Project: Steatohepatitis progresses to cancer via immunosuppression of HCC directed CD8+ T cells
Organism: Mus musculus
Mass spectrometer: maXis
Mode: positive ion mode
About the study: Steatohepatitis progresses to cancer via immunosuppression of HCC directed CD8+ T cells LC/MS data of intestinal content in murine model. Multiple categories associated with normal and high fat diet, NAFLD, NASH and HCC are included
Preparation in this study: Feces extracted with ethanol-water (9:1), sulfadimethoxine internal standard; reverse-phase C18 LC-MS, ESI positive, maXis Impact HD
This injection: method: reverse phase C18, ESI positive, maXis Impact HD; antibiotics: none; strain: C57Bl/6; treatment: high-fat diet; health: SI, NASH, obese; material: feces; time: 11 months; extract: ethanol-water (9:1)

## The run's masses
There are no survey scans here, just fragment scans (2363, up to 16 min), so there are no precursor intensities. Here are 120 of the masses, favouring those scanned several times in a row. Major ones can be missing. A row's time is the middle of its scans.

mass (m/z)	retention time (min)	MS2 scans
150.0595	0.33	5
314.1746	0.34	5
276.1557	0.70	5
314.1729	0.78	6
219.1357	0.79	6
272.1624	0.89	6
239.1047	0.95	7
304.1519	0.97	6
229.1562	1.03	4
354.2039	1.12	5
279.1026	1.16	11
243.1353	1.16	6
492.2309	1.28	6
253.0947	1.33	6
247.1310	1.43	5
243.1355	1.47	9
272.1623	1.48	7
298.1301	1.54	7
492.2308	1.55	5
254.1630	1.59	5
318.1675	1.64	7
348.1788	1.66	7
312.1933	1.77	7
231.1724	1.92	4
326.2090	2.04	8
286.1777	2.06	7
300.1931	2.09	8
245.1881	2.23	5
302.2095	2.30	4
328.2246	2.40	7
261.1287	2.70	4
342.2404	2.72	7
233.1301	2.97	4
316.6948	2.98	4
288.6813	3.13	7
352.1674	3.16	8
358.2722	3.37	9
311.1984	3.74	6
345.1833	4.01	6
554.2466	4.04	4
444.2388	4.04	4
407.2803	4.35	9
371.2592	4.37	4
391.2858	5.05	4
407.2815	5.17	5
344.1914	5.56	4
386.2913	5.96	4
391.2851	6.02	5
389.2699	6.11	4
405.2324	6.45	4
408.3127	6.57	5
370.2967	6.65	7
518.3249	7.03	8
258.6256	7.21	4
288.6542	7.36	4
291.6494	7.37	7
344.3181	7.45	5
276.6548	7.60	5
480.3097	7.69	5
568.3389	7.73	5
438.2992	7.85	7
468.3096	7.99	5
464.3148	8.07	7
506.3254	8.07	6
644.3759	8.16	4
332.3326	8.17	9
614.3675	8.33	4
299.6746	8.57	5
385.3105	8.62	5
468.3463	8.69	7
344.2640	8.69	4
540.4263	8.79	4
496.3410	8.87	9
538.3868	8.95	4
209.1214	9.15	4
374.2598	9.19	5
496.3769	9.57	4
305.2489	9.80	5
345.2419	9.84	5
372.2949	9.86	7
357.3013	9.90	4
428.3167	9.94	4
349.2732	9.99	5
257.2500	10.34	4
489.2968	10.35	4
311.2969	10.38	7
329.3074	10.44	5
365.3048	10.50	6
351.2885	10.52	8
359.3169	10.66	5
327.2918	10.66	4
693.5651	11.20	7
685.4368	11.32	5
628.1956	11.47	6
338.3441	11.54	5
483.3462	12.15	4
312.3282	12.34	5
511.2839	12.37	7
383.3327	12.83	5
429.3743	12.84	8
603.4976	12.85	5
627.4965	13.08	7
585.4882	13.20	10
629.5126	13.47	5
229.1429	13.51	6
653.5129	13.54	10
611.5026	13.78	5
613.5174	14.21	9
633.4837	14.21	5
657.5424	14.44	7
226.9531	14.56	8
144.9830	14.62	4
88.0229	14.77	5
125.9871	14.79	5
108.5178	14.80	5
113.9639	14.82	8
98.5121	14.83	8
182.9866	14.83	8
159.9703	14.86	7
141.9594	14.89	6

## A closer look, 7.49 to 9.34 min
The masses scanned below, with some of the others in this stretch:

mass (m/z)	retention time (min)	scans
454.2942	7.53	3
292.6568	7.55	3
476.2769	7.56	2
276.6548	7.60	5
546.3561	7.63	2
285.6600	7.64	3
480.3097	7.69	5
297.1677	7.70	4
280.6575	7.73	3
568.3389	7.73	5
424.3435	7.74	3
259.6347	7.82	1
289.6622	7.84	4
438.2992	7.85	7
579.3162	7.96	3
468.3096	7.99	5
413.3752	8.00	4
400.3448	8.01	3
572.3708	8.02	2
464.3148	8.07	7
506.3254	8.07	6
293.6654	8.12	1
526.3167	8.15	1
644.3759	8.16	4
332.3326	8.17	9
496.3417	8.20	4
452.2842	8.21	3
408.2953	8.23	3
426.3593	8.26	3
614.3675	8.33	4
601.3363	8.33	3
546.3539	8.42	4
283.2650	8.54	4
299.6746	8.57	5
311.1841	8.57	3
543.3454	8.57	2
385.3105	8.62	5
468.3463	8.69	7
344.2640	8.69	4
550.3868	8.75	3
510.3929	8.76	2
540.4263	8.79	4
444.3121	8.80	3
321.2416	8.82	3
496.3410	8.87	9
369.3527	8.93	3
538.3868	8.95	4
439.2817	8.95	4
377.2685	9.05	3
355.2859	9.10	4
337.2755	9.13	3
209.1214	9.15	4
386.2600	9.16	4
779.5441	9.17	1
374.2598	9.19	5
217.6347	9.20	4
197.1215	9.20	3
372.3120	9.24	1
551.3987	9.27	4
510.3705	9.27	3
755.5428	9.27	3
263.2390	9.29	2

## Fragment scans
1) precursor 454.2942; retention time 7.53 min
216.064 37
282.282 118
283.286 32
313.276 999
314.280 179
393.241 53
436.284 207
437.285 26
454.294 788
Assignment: Fragments are those of a lysophosphatidylethanolamine. Mass fits LPE 16:0, C21H44NO7P, as [M+H]+.

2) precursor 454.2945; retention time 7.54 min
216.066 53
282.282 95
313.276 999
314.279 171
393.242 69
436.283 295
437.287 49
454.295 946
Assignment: Lipid: LPE 16:0 (C21H44NO7P, [M+H]+). The spectrum gives chain length, not branching or attachment site.

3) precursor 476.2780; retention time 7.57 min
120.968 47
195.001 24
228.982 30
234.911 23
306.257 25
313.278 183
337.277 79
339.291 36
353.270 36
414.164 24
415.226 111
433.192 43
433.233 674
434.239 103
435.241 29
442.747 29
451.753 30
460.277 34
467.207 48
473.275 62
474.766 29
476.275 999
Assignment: Appears at about the same time as scan 1, and the two masses fit one molecule, C21H44NO7P, as [M+H]+ there and [M+Na]+ here. Level 3: C21H44NO7P | [M+Na]+ | LPE 16:0 or isomer. The spectrum gives chain length, not branching or attachment site. Belongs to lysophosphatidylethanolamine.

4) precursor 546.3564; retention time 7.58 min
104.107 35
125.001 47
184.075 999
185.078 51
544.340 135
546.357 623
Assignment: [M+H]+ of LPC 20:3, C28H52NO7P (rule-based lipid annotation).

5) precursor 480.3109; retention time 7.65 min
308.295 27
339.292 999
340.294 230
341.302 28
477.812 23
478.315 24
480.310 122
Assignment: [M+H]+ of LPE 18:1, C23H46NO7P (rule-based lipid annotation). Double-bond position and branching are not determined.

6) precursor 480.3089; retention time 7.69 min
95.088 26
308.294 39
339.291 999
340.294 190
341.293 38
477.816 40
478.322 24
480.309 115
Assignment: Level 3: LPE 18:1 | C23H46NO7P | [M+H]+.

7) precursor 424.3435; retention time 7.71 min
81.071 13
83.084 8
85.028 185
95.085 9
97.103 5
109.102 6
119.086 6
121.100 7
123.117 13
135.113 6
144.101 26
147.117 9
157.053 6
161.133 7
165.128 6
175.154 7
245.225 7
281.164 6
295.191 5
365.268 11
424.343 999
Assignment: Composition C25H46NO4+; not identified further. Class: Fatty Acyls.

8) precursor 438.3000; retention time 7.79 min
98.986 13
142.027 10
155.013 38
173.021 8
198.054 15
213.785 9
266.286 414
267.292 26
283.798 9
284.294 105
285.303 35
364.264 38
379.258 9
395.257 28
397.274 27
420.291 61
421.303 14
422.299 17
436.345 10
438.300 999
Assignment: C21H44NO6P, [M+H]+: LPE O-16:1 or an isomer (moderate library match). Belongs to ether lysophosphatidylethanolamine.

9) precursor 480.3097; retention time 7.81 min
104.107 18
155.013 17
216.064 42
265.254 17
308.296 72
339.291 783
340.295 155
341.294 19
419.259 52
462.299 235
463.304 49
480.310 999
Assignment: Lipid: LPE 18:1 (C23H46NO7P, [M+H]+).

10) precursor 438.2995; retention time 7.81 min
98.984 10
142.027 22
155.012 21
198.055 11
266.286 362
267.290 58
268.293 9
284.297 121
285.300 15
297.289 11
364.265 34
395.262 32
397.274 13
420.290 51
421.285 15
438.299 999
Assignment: [M+H]+ of C21H44NO6P. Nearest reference: LPE O-16:1; the fit is partial. The chain is known only by its carbons and double bonds. Compound class: ether lysophosphatidylethanolamine.

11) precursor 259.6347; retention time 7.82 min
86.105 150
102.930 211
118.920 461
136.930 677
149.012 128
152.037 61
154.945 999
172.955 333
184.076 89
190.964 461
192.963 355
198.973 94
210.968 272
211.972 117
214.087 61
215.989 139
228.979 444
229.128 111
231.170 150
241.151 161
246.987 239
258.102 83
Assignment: Reads as inorganic or metal-containing ion.

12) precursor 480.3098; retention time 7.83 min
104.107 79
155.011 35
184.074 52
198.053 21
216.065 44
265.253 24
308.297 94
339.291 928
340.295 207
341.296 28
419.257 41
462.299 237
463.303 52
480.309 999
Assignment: Composition C23H47NO7P+; not identified further. Class: Glycerophospholipids.

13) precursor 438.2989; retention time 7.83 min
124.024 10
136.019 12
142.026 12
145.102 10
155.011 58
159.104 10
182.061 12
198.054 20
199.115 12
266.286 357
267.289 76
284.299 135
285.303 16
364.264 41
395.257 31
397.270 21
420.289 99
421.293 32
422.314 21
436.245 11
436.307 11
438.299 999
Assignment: C21H45NO6P+; most likely C21H44NO6P as [M+H]+. No structure assigned. Class: Glycerophospholipids.

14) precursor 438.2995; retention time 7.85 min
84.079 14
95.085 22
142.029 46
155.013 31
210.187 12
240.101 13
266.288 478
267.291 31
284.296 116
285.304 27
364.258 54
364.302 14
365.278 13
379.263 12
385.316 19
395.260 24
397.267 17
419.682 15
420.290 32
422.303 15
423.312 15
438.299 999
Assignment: [M+H]+ of C21H44NO6P. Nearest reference: LPE O-16:1; the fit is partial. The chain is known only by its carbons and double bonds. Compound class: ether lysophosphatidylethanolamine.

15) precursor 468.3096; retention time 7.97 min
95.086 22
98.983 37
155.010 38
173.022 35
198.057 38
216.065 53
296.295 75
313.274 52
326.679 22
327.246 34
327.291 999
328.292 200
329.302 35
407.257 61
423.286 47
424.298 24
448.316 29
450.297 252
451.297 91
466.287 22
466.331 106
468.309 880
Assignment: LPE 17:0, C22H46NO7P, [M+H]+; lysophosphatidylethanolamine by its class-specific fragments.

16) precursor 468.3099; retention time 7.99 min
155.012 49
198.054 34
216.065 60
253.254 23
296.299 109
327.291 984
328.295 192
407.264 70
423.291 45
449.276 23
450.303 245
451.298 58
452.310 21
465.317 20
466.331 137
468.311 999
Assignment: Fragments are those of a lysophosphatidylethanolamine. Mass fits LPE 17:0, C22H46NO7P, as [M+H]+. The spectrum gives chain length, not branching or attachment site.

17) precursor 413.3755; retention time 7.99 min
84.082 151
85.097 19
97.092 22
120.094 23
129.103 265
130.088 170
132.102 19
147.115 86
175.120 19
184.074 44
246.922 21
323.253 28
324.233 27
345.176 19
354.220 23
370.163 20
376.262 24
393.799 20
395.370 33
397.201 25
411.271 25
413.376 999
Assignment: C24H49N2O3+; most likely C24H48N2O3 as [M+H]+. No structure assigned. Class: Carboxylic acids and derivatives.
Candidates for C24H48N2O3 [M+H]+, with the chance of each:
- 2-amino-6-(octadecanoylamino)hexanoic acid, CCCCCCCCCCCCCCCCCC(=O)NCCCCC(N)C(=O)O, p=0.39
- Lys-C18:0, CCCCCCCCCCCCCCCCCC(=O)NC(CCCCN)C(=O)O, p=0.11
- something else, p=0.50

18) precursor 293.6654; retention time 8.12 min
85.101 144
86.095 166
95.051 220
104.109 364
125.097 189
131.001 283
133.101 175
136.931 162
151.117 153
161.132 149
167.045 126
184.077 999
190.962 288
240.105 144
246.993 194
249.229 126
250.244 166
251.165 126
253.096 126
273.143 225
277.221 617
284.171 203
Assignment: Low-mass fragments fit 85.101 C6H13+. Formula: undetermined. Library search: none.

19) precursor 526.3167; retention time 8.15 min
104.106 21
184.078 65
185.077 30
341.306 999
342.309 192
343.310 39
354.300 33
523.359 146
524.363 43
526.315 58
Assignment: Composition C24H49NO9P+; not identified further. Class: Glycerophospholipids.

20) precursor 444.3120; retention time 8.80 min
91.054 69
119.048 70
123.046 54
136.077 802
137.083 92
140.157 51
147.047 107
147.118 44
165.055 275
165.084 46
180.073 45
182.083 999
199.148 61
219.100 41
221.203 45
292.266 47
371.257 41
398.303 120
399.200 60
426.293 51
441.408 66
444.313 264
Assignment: [M+H]+ of C27H41NO4. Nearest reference: FA 18:2 amide of tyrosine; the fit is partial. Class: N-acyl amide.

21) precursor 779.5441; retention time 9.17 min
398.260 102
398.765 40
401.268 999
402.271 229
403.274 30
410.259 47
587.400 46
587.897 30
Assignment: A weak lead: MG 20:4, C23H38O4, [2M+Na]+. Another ion of the same compound would help confirm this.

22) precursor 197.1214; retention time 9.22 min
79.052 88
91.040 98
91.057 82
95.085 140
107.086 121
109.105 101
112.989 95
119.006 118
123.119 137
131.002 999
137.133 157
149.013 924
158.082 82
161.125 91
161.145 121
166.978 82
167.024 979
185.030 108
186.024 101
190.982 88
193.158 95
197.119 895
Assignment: Precursor loses HCl to 161.145. Low-mass fragments fit 123.119 C9H15+. Formula: undetermined. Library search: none.

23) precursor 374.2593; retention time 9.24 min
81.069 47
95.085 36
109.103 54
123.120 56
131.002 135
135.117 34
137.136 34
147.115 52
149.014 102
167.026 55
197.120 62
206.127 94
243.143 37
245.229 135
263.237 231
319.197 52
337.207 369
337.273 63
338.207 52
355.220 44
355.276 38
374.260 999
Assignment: Low-mass fragments fit 109.103 C8H13+. Formula: undetermined. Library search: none.

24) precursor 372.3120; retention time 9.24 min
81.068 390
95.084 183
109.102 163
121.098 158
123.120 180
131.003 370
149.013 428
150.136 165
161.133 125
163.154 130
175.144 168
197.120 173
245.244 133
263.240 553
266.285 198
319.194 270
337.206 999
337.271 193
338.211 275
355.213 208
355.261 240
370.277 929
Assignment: Composition C21H42NO4+; not identified further. Much of the strong signal is not assigned to this ion.

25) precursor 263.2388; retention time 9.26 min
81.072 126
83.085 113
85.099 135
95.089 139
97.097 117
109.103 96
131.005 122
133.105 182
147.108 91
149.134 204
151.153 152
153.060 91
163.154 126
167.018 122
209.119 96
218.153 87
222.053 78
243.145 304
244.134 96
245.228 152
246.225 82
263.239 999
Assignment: Precursor loses H2O to 245.228. Composition C18H31O+; not identified further. A better scan would help confirm this.

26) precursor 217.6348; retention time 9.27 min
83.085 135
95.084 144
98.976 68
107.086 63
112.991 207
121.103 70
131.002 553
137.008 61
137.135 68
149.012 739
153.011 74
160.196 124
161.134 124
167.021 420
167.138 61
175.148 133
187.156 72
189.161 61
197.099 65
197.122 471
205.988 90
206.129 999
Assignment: Formula: undetermined. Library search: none.

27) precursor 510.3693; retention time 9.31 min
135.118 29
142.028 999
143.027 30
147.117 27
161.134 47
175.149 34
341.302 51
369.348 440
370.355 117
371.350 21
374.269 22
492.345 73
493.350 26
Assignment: Precursor loses C2H8NO4P to 369.348. Likely CC(C)CCCC(C)C1CCC2C3CC=C4CC(OP(=O)(O)OCCN)CCC4(C)C3CCC12C or a close isomer (C29H52NO4P, [M+H]+). Class: Steroids and steroid derivatives.
Candidates for C29H52NO4P [M+H]+, with the chance of each:
- CC(C)CCCC(C)C1CCC2C3CC=C4CC(OP(=O)(O)OCCN)CCC4(C)C3CCC12C, p=0.35
- something else, p=0.65

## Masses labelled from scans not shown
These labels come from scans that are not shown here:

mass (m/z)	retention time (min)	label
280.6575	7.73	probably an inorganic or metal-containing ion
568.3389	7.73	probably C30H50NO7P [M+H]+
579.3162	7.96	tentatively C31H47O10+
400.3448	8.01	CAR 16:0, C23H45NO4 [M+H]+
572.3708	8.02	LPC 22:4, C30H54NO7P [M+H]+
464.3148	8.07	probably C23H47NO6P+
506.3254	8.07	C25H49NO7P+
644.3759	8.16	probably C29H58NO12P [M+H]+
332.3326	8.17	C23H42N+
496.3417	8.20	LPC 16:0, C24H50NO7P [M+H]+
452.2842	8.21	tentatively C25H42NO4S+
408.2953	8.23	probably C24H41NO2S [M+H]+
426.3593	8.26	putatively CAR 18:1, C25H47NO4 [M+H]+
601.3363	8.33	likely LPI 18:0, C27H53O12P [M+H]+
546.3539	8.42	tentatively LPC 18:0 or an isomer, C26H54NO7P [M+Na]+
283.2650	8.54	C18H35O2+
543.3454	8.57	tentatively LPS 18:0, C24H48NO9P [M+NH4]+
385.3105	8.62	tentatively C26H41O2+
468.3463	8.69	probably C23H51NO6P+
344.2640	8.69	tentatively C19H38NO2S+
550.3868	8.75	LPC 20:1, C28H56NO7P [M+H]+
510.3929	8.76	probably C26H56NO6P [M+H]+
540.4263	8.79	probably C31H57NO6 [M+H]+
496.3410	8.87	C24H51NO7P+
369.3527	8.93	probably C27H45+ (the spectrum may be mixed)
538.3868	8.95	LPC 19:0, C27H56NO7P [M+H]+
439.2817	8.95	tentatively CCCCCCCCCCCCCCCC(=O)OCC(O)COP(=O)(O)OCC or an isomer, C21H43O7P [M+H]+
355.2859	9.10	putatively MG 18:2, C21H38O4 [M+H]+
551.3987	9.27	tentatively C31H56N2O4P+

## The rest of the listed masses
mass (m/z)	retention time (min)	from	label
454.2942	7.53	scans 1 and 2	LPE 16:0, C21H44NO7P [M+H]+
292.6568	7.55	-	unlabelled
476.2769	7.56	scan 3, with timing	probably [M+Na]+ of the molecule that gives 454.2942 (LPE 16:0)
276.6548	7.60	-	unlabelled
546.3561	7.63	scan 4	LPC 20:3, C28H52NO7P [M+H]+
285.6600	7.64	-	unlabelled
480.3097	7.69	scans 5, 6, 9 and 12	LPE 18:1, C23H46NO7P [M+H]+
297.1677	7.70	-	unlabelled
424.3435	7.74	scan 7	C25H46NO4+
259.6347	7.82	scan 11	probably an inorganic or metal-containing ion
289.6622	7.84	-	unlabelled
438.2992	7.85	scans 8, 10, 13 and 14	tentatively LPE O-16:1 or an isomer, C21H44NO6P [M+H]+
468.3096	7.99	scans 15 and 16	LPE 17:0, C22H46NO7P [M+H]+
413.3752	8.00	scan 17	probably C24H48N2O3 [M+H]+
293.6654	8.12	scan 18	unlabelled
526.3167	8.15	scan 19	C24H49NO9P+
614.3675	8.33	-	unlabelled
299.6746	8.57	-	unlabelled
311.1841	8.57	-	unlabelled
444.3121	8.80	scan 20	tentatively FA 18:2 amide of tyrosine or an isomer, C27H41NO4 [M+H]+
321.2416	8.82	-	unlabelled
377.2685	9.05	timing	probably [M+Na]+ of the molecule that gives 355.2859 (putatively MG 18:2)
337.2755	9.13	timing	probably [M+H-H2O]+ of the molecule that gives 355.2859 (putatively MG 18:2)
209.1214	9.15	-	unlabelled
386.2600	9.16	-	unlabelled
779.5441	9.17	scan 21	tentatively MG 20:4, C23H38O4 [2M+Na]+
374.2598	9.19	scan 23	unlabelled
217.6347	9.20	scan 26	unlabelled
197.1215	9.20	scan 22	unlabelled
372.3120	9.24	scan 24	probably C21H42NO4+ (the spectrum may be mixed)
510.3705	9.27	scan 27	likely CC(C)CCCC(C)C1CCC2C3CC=C4CC(OP(=O)(O)OCCN)CCC4(C)C3CCC12C or an isomer, C29H52NO4P [M+H]+
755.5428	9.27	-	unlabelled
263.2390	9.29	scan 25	probably C18H31O+

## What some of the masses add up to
- At 7.53 min, 2 masses probably come from one molecule, LPE 16:0 (C21H44NO7P): 454.2942 [M+H]+ and 476.2769 [M+Na]+.
- At 9.10 min, 3 masses probably come from one molecule, putatively MG 18:2 (C21H38O4): 355.2859 [M+H]+, 377.2685 [M+Na]+ and 337.2755 [M+H-H2O]+.